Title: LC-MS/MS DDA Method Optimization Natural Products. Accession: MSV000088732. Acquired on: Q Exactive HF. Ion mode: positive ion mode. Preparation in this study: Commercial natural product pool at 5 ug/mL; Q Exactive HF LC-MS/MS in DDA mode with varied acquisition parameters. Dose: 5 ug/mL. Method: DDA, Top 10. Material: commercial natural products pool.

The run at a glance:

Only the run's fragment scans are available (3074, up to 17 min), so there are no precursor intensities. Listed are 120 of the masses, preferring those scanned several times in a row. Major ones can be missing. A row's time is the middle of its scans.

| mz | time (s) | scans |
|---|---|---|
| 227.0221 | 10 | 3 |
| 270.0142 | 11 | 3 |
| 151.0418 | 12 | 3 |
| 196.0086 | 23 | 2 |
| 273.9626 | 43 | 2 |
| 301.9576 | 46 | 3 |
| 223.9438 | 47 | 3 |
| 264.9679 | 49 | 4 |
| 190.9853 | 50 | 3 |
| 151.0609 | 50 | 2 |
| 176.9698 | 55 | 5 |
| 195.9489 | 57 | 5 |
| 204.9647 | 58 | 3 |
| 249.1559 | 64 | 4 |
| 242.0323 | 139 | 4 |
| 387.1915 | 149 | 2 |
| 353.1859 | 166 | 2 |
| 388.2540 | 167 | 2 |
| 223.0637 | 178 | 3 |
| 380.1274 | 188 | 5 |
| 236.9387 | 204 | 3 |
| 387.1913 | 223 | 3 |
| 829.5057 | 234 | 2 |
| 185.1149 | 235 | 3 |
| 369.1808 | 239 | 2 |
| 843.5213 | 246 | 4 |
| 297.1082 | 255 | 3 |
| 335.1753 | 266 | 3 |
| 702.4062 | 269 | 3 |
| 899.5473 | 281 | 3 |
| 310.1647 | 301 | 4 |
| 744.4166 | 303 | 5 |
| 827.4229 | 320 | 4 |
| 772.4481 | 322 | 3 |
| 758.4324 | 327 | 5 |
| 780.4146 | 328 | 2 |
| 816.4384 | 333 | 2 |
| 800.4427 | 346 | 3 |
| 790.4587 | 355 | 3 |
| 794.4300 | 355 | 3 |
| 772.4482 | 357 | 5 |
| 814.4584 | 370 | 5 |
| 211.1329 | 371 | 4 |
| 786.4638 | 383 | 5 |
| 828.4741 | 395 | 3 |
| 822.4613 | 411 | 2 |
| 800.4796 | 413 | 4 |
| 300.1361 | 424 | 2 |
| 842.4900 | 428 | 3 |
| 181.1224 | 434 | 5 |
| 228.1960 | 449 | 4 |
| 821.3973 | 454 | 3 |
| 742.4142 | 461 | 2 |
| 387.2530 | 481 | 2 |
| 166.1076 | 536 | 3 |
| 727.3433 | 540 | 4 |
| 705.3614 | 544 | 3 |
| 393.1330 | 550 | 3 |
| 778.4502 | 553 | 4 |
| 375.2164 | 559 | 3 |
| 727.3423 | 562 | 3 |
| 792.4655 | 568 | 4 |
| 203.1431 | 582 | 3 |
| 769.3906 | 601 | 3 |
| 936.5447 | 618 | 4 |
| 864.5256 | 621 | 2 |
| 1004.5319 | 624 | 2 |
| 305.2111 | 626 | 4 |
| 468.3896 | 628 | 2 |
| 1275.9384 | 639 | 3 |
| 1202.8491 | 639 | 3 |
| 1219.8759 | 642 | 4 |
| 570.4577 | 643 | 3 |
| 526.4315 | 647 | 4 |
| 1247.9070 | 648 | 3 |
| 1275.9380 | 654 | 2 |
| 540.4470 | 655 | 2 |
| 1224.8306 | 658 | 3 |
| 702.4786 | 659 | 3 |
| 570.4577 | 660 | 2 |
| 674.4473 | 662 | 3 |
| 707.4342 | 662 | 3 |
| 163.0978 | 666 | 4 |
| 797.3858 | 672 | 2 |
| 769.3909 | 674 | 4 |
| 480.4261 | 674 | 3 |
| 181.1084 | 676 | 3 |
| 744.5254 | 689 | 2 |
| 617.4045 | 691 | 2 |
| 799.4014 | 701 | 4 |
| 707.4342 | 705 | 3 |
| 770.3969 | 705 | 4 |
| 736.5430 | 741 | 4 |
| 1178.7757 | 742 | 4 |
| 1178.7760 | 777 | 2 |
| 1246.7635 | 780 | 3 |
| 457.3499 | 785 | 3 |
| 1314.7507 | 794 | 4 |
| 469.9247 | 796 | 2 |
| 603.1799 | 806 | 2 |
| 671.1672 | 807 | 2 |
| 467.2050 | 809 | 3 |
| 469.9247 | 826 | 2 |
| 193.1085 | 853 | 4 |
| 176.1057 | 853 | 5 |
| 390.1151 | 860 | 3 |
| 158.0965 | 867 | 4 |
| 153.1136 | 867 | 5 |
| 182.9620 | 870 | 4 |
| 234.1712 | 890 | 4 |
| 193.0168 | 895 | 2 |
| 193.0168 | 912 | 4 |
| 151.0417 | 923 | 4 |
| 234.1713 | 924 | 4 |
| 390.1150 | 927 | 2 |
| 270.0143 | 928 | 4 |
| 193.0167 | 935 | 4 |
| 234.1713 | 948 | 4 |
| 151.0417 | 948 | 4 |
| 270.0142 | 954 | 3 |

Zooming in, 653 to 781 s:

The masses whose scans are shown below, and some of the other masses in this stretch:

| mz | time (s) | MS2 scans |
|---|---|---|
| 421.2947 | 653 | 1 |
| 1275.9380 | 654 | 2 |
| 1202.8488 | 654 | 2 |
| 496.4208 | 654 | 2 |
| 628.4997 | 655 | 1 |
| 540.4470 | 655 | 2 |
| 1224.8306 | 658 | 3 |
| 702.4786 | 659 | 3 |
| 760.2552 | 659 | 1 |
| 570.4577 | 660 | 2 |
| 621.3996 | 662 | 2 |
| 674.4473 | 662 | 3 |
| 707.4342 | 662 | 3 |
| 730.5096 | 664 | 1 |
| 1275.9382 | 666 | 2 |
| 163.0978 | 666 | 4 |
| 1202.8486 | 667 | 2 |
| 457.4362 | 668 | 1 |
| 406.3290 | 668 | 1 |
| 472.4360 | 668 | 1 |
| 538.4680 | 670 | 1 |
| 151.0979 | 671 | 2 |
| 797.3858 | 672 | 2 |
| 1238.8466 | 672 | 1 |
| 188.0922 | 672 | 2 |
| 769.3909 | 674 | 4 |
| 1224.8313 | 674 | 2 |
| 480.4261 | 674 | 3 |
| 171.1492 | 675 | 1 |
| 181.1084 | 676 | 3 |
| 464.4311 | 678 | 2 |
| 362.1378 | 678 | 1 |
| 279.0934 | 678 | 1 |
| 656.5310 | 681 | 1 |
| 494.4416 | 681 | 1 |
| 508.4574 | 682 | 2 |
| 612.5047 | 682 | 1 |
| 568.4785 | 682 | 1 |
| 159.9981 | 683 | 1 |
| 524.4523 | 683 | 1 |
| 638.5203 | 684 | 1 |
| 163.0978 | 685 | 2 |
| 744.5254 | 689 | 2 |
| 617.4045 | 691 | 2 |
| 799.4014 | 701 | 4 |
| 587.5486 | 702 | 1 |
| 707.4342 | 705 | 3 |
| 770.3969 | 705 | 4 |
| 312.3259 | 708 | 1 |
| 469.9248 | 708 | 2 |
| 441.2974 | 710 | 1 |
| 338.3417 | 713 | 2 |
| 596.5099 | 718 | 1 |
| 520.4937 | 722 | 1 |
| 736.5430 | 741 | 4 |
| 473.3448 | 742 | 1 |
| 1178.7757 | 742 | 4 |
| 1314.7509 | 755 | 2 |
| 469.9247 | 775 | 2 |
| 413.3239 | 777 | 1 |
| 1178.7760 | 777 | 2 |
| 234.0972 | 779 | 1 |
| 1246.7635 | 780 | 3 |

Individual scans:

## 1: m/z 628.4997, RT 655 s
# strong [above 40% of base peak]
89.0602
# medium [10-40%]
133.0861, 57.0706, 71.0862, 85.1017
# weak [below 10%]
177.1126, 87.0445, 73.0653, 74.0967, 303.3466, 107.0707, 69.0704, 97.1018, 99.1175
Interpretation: Ion formula C32H70NO10+; adduct and structure open. Confidence 0.99. Likely class: Organooxygen compounds.
Peak assignments:
- 57.0706: C4H9+
- 71.0862: C5H11+
- 73.0653: C4H9O+
- 85.1017: C6H13+
- 87.0445: C4H7O2+
- 89.0602: C4H9O2+
- 133.0861: C6H13O3+
- 177.1126: C8H17O4+

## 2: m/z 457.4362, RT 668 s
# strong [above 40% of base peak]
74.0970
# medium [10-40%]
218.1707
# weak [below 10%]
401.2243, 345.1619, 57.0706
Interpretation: Small ions: 74.0970 C4H12N+. Candidate ion formulas, none certain: C27H57N2O3+ 0.23. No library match.

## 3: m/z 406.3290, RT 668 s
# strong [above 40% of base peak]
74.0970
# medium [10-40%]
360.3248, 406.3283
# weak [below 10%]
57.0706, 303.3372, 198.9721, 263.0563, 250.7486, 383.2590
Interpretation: Best ion formula, uncertain: C23H45NNaO3+. A better scan would help confirm this. Confidence 0.90.
Peak assignments:
- 57.0706: C4H9+
- 74.0970: C4H12N+
- 360.3248: C22H43NNaO+ (loss of CH2O2)
- 406.3283: C23H45NNaO3+ (precursor)
Candidates for C23H45NO3 [M+Na]+, with the chance of each:
- Serinolamide A, CCCCCCCCCCCCCC=CCCC(=O)N(C)C(CO)COC (0.21)
- other (0.79)

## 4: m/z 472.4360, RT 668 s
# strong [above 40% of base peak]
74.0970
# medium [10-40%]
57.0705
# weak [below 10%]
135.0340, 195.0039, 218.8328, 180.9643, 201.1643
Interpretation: Best ion formula, uncertain: C28H58NO4+. Confidence 0.84. Likely class: Glycerolipids.
Peak assignments:
- 57.0705: C4H9+
- 201.1643: C15H21+

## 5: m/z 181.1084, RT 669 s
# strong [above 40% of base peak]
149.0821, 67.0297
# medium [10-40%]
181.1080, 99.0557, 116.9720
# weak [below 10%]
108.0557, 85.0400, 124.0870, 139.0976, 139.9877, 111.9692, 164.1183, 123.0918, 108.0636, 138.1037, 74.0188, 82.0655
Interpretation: Best ion formula, uncertain: C8H13N4O+. Confidence 0.81.
Peak assignments:
- 67.0297: C3H3N2+
- 85.0400: C3H5N2O+ (loss of C5H8N2)
- 99.0557: C4H7N2O+ (loss of C4H6N2)
- 108.0557: C5H6N3+ (loss of C3H7NO)
- 149.0821: C7H9N4+ (loss of CH4O)
- 181.1080: C8H13N4O+ (precursor)

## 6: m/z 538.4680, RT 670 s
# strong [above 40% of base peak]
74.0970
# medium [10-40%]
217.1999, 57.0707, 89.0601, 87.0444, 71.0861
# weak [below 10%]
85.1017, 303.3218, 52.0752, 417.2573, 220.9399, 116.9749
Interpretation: Best ion formula, uncertain: C29H64NO7+. Confidence 0.80.
Peak assignments:
- 57.0707: C4H9+
- 71.0861: C5H11+
- 85.1017: C6H13+
- 87.0444: C4H7O2+

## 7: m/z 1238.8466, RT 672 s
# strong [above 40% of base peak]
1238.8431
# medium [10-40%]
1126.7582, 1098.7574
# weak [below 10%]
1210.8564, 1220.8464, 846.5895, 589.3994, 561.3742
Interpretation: [M+Na]+ of C63H113N11O12; a weak lead is CC=CCC(C)C(O)C1C(=O)NC(CC)C(=O)N(C)CC(=O)N(C)C(CC(C)C)C(=O)NC(C(C)C)C(=O)N(C)C(CC(C)C)C(=O)NC(C)C(=O)N(C)C(C)C(=O)N(C)C(CC(C)C)C(=O)N(C)C(CC(C)C)C(=O)N(C)C(C(C)C)C(=O)N1C or something close to it. Confidence 0.53. Likely class: Peptidomimetics.
Peak assignments:
- 1210.8564: C62H113N11NaO11+ (loss of CO)
- 1238.8431: C63H113N11NaO12+ (precursor)

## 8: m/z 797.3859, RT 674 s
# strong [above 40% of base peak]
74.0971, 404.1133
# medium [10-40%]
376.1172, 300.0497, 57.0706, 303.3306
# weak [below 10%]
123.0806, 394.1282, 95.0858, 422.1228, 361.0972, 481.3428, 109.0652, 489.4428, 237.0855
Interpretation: C42H57N2O13+; most likely C42H56N2O13 as [M+H]+. No structure assigned. A better scan would help confirm this. Confidence 0.72.
Peak assignments:
- 57.0706: C4H9+
- 74.0971: C4H12N+
- 95.0858: C7H11+
- 109.0652: C7H9O+
- 123.0806: C8H11O+
- 394.1282: C22H20NO6+
- 404.1133: C23H18NO6+
- 422.1228: C23H20NO7+
- 481.3428: C30H45N2O3+

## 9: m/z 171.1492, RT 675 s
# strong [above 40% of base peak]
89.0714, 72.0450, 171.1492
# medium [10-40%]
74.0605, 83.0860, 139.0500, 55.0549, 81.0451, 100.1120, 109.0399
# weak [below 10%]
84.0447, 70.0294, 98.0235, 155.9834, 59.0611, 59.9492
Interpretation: [M+H]+ of C9H18N2O; a weak lead is 3-Cyclohexyl-1,1-dimethylurea, CN(C)C(=O)NC1CCCCC1 or something close to it. Confidence 0.55.
Peak assignments:
- 55.0549: C4H7+
- 59.0611: C2H7N2+
- 70.0294: C3H4NO+
- 72.0450: C3H6NO+ (loss of C6H13N)
- 74.0605: C3H8NO+ (loss of C6H11N)
- 81.0451: C4H5N2+
- 83.0860: C6H11+ (loss of C3H8N2O)
- 84.0447: C4H6NO+ (loss of C5H13N)
- 89.0714: C3H9N2O+ (loss of C6H10)
- 100.1120: C6H14N+ (loss of C3H5NO)
- 171.1492: C9H19N2O+ (precursor)
Candidates for C9H18N2O [M+H]+, with the chance of each:
- 3-Cyclohexyl-1,1-dimethylurea, CN(C)C(=O)NC1CCCCC1 (0.31)
- other (0.69)

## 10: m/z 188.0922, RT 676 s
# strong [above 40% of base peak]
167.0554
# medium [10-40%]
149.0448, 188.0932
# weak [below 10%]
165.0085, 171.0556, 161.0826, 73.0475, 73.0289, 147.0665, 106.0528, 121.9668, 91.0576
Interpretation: Reads as siloxane background ion. Confidence 0.95.

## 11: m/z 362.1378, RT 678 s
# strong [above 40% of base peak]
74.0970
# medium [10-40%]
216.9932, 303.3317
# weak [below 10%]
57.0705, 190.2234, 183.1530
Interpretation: Small ions: 74.0970 C4H12N+. No confident formula. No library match.

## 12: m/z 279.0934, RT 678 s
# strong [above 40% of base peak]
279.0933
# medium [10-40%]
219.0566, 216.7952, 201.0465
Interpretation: Best ion formula, uncertain: C18H16OP+.

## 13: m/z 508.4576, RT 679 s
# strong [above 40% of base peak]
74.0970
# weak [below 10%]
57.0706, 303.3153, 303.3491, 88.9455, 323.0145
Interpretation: Ion formula C28H62NO6+; adduct and structure open. A better scan would help confirm this. Confidence 0.94.
Peak assignments:
- 57.0706: C4H9+

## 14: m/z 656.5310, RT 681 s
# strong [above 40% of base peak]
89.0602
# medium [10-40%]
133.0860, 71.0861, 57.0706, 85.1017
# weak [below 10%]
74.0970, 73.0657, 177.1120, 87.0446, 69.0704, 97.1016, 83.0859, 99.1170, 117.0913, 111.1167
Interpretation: [M+NH4]+ of C34H70O10; probably CCCCCCCCCCCCCCCCOCCOCCOCCOCCOCCOCCOCCOCCOCCO or a near isomer. Confidence 0.71. Likely class: Organooxygen compounds.
Peak assignments:
- 57.0706: C4H9+
- 69.0704: C5H9+
- 71.0861: C5H11+
- 73.0657: C4H9O+
- 83.0859: C6H11+
- 85.1017: C6H13+
- 87.0446: C4H7O2+
- 97.1016: C7H13+

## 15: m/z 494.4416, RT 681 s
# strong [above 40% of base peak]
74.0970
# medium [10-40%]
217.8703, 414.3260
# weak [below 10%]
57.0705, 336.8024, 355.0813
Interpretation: Best ion formula, uncertain: C27H60NO6+. A better scan would help confirm this. Confidence 0.79.
Peak assignments:
- 57.0705: C4H9+

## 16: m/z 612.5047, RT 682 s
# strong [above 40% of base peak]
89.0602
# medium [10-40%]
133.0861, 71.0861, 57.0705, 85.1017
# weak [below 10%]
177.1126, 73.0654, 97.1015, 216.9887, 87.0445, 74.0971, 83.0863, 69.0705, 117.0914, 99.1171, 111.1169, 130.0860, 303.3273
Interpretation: [M+NH4]+ of C32H66O9; a weak lead is CCCCCCCCCCCCOCCOCCOCCOCCOCCOCCOCCOCCOCCCC or something close to it. Confidence 0.65. Likely class: Organooxygen compounds.
Peak assignments:
- 57.0705: C4H9+
- 69.0705: C5H9+
- 71.0861: C5H11+
- 73.0654: C4H9O+
- 83.0863: C6H11+
- 85.1017: C6H13+
- 87.0445: C4H7O2+
- 97.1015: C7H13+

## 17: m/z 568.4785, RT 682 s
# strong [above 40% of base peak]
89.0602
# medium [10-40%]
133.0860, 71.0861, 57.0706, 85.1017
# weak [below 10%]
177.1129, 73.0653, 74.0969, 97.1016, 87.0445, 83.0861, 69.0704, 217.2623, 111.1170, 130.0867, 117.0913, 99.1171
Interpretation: [M+NH4]+ of C30H62O8; a weak lead is CCCCCCCCCCCCCCCCOCCOCCOCCOCCOCCOCCOCCO or something close to it. Confidence 0.66. Likely class: Organooxygen compounds.
Peak assignments:
- 57.0706: C4H9+
- 71.0861: C5H11+
- 73.0653: C4H9O+
- 83.0861: C6H11+
- 85.1017: C6H13+
- 87.0445: C4H7O2+
- 97.1016: C7H13+

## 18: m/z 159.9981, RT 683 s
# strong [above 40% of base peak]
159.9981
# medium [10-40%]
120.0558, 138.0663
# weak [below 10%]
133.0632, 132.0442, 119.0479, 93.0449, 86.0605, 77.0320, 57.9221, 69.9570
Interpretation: No confident formula. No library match.

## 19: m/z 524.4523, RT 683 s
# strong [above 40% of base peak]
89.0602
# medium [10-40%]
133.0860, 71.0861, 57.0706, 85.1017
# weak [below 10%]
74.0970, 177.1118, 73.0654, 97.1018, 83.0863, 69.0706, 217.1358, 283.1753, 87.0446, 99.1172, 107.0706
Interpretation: [M+NH4]+ of C28H58O7; a weak lead is CCCCCCCCCCCCCCCCOCCOCCOCCOCCOCCOCCO or something close to it. Confidence 0.67. Likely class: Organooxygen compounds.
Peak assignments:
- 57.0706: C4H9+
- 71.0861: C5H11+
- 73.0654: C4H9O+
- 83.0863: C6H11+
- 85.1017: C6H13+
- 97.1018: C7H13+

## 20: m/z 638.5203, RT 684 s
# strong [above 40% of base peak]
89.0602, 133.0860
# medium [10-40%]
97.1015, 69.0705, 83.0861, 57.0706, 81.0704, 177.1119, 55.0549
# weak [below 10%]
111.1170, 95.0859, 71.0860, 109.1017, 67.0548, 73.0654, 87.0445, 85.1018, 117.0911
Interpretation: [M+NH4]+ of C34H68O9; a weak lead is CCCCCCCCC=CCCCCCCCCOCCOCCOCCOCCOCCOCCOCCOCCO or something close to it. Confidence 0.53. Likely class: Organooxygen compounds.
Peak assignments:
- 55.0549: C4H7+
- 57.0706: C4H9+
- 67.0548: C5H7+
- 69.0705: C5H9+
- 71.0860: C5H11+
- 73.0654: C4H9O+
- 81.0704: C6H9+
- 83.0861: C6H11+
- 85.1018: C6H13+
- 87.0445: C4H7O2+
- 95.0859: C7H11+
- 97.1015: C7H13+
- 109.1017: C8H13+
- 111.1170: C8H15+

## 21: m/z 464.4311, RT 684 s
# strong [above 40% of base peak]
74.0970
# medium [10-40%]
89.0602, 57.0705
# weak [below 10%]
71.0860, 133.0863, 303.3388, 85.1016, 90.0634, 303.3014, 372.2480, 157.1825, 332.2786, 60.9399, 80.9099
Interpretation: Small ions: 133.0863 C6H13O3+, 89.0602 C4H9O2+, 71.0860 C5H11+. Often a marker: 89.0602 (polyethylene glycol unit); isomers are possible. No confident formula. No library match.

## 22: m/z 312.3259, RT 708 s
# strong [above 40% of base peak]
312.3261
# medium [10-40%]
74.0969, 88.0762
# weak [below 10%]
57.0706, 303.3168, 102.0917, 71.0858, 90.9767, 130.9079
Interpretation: C20H42NO+; most likely C20H41NO as [M+H]+. No structure assigned. Confidence 0.99. Likely class: Fatty Acyls.
Peak assignments:
- 57.0706: C4H9+
- 71.0858: C5H11+
- 74.0969: C4H12N+
- 88.0762: C4H10NO+
- 102.0917: C5H12NO+
- 312.3261: C20H42NO+ (precursor)

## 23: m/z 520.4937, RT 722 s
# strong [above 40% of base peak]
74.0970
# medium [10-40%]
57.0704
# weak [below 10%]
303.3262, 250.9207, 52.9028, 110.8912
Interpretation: Small ions: 74.0970 C4H12N+, 57.0704 C4H9+. No confident formula. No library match.

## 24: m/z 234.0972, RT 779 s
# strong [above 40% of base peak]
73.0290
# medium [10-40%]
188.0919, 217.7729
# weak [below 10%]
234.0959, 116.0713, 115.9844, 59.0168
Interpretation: Ion formula C9H16NO6+; adduct and structure open. Confidence 0.99. Likely class: Carboxylic acids and derivatives.
Peak assignments:
- 73.0290: C3H5O2+
- 116.0713: C5H10NO2+
- 188.0919: C8H14NO4+ (loss of CH2O2)
- 234.0959: C9H16NO6+ (precursor)
Candidates for C9H15NO6 [M+H]+, with the chance of each:
- 2-[bis(2-formyloxyethyl)amino]ethyl formate, O=COCCN(CCOC=O)CCOC=O (0.32)
- 3-[bis(2-formyloxyethyl)amino]propanoic acid, O=COCCN(CCOC=O)CCC(=O)O (0.05)
- 3-[bis(2-carboxyethyl)amino]propanoic acid, O=C(O)CCN(CCC(=O)O)CCC(=O)O (0.04)
- other (0.59)

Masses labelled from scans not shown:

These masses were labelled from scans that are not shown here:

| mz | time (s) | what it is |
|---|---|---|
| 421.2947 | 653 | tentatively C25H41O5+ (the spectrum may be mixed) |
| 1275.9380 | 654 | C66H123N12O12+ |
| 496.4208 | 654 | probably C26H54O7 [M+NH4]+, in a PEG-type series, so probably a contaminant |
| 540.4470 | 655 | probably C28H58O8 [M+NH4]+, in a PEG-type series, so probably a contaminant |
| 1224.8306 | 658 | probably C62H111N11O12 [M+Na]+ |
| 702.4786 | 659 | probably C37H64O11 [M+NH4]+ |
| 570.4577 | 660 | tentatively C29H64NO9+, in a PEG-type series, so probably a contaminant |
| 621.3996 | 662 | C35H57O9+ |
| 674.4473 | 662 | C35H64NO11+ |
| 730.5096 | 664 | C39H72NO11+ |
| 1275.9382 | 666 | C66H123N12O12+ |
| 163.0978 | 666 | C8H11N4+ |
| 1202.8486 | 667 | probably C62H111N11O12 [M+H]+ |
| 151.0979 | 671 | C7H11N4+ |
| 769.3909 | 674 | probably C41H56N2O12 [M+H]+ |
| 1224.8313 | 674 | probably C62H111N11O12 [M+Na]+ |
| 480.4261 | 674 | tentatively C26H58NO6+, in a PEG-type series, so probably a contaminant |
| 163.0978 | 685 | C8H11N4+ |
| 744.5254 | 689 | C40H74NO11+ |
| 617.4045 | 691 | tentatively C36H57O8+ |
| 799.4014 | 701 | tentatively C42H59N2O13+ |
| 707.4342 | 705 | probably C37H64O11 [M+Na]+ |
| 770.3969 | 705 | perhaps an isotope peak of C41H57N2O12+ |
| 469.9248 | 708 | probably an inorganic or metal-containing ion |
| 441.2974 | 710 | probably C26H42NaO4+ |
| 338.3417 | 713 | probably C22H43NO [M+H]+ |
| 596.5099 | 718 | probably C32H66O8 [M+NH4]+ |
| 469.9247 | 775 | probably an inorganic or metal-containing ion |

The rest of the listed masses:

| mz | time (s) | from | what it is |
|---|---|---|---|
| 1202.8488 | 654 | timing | probably [M+H]+ of the molecule that gives 1224.8306 (C62H111N11O12) |
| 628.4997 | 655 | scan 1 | C32H70NO10+, in a PEG-type series, so probably a contaminant |
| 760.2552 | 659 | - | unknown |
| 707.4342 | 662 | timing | probably [M+Na]+ of the molecule that gives 702.4786 (C37H64O11) |
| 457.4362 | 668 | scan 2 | unknown |
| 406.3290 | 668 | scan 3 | tentatively C23H45NNaO3+ |
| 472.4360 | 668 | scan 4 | tentatively C28H58NO4+ |
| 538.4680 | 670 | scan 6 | tentatively C29H64NO7+ |
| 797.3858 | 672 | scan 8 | probably C42H56N2O13 [M+H]+ |
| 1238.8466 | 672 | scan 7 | tentatively CC=CCC(C)C(O)C1C(=O)NC(CC)C(=O)N(C)CC(=O)N(C)C(CC(C)C)C(=O)NC(C(C)C)C(=O)N(C)C(CC(C)C)C(=O)NC(C)C(=O)N(C)C(C)C(=O)N(C)C(CC(C)C)C(=O)N(C)C(CC(C)C)C(=O)N(C)C(C(C)C)C(=O)N1C or an isomer, C63H113N11O12 [M+Na]+ |
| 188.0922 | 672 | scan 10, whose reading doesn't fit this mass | unknown |
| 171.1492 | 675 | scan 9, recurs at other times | tentatively 3-Cyclohexyl-1,1-dimethylurea or an isomer, C9H18N2O [M+H]+ (perhaps background, or a peak's tail) |
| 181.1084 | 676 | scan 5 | tentatively C8H13N4O+ |
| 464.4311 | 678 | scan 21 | unknown |
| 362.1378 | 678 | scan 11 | unknown |
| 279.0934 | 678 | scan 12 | tentatively C18H16OP+ |
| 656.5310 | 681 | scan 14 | likely CCCCCCCCCCCCCCCCOCCOCCOCCOCCOCCOCCOCCOCCOCCO or an isomer, C34H70O10 [M+NH4]+, usually a lab contaminant |
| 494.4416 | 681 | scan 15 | tentatively C27H60NO6+ |
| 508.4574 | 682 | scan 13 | probably C28H62NO6+ |
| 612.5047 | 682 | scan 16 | tentatively CCCCCCCCCCCCOCCOCCOCCOCCOCCOCCOCCOCCOCCCC or an isomer, C32H66O9 [M+NH4]+, usually a lab contaminant |
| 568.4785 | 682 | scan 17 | tentatively CCCCCCCCCCCCCCCCOCCOCCOCCOCCOCCOCCOCCO or an isomer, C30H62O8 [M+NH4]+, usually a lab contaminant |
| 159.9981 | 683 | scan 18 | unknown |
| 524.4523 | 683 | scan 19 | tentatively CCCCCCCCCCCCCCCCOCCOCCOCCOCCOCCOCCO or an isomer, C28H58O7 [M+NH4]+, usually a lab contaminant |
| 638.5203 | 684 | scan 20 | tentatively CCCCCCCCC=CCCCCCCCCOCCOCCOCCOCCOCCOCCOCCOCCO or an isomer, C34H68O9 [M+NH4]+, usually a lab contaminant |
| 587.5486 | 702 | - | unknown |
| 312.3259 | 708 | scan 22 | probably C20H41NO [M+H]+ |
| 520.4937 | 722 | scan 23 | unknown |
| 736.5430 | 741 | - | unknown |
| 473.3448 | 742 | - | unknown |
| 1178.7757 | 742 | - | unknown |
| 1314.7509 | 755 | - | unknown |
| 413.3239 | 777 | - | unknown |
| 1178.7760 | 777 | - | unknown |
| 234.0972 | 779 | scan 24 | C9H16NO6+ |
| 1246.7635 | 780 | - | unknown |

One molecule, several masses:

- At 658 s, 2 masses probably come from one molecule, C62H111N11O12: 1224.8306 [M+Na]+ and 1202.8488 [M+H]+.
- At 659 s, 2 masses probably come from one molecule, C37H64O11: 702.4786 [M+NH4]+ and 707.4342 [M+Na]+.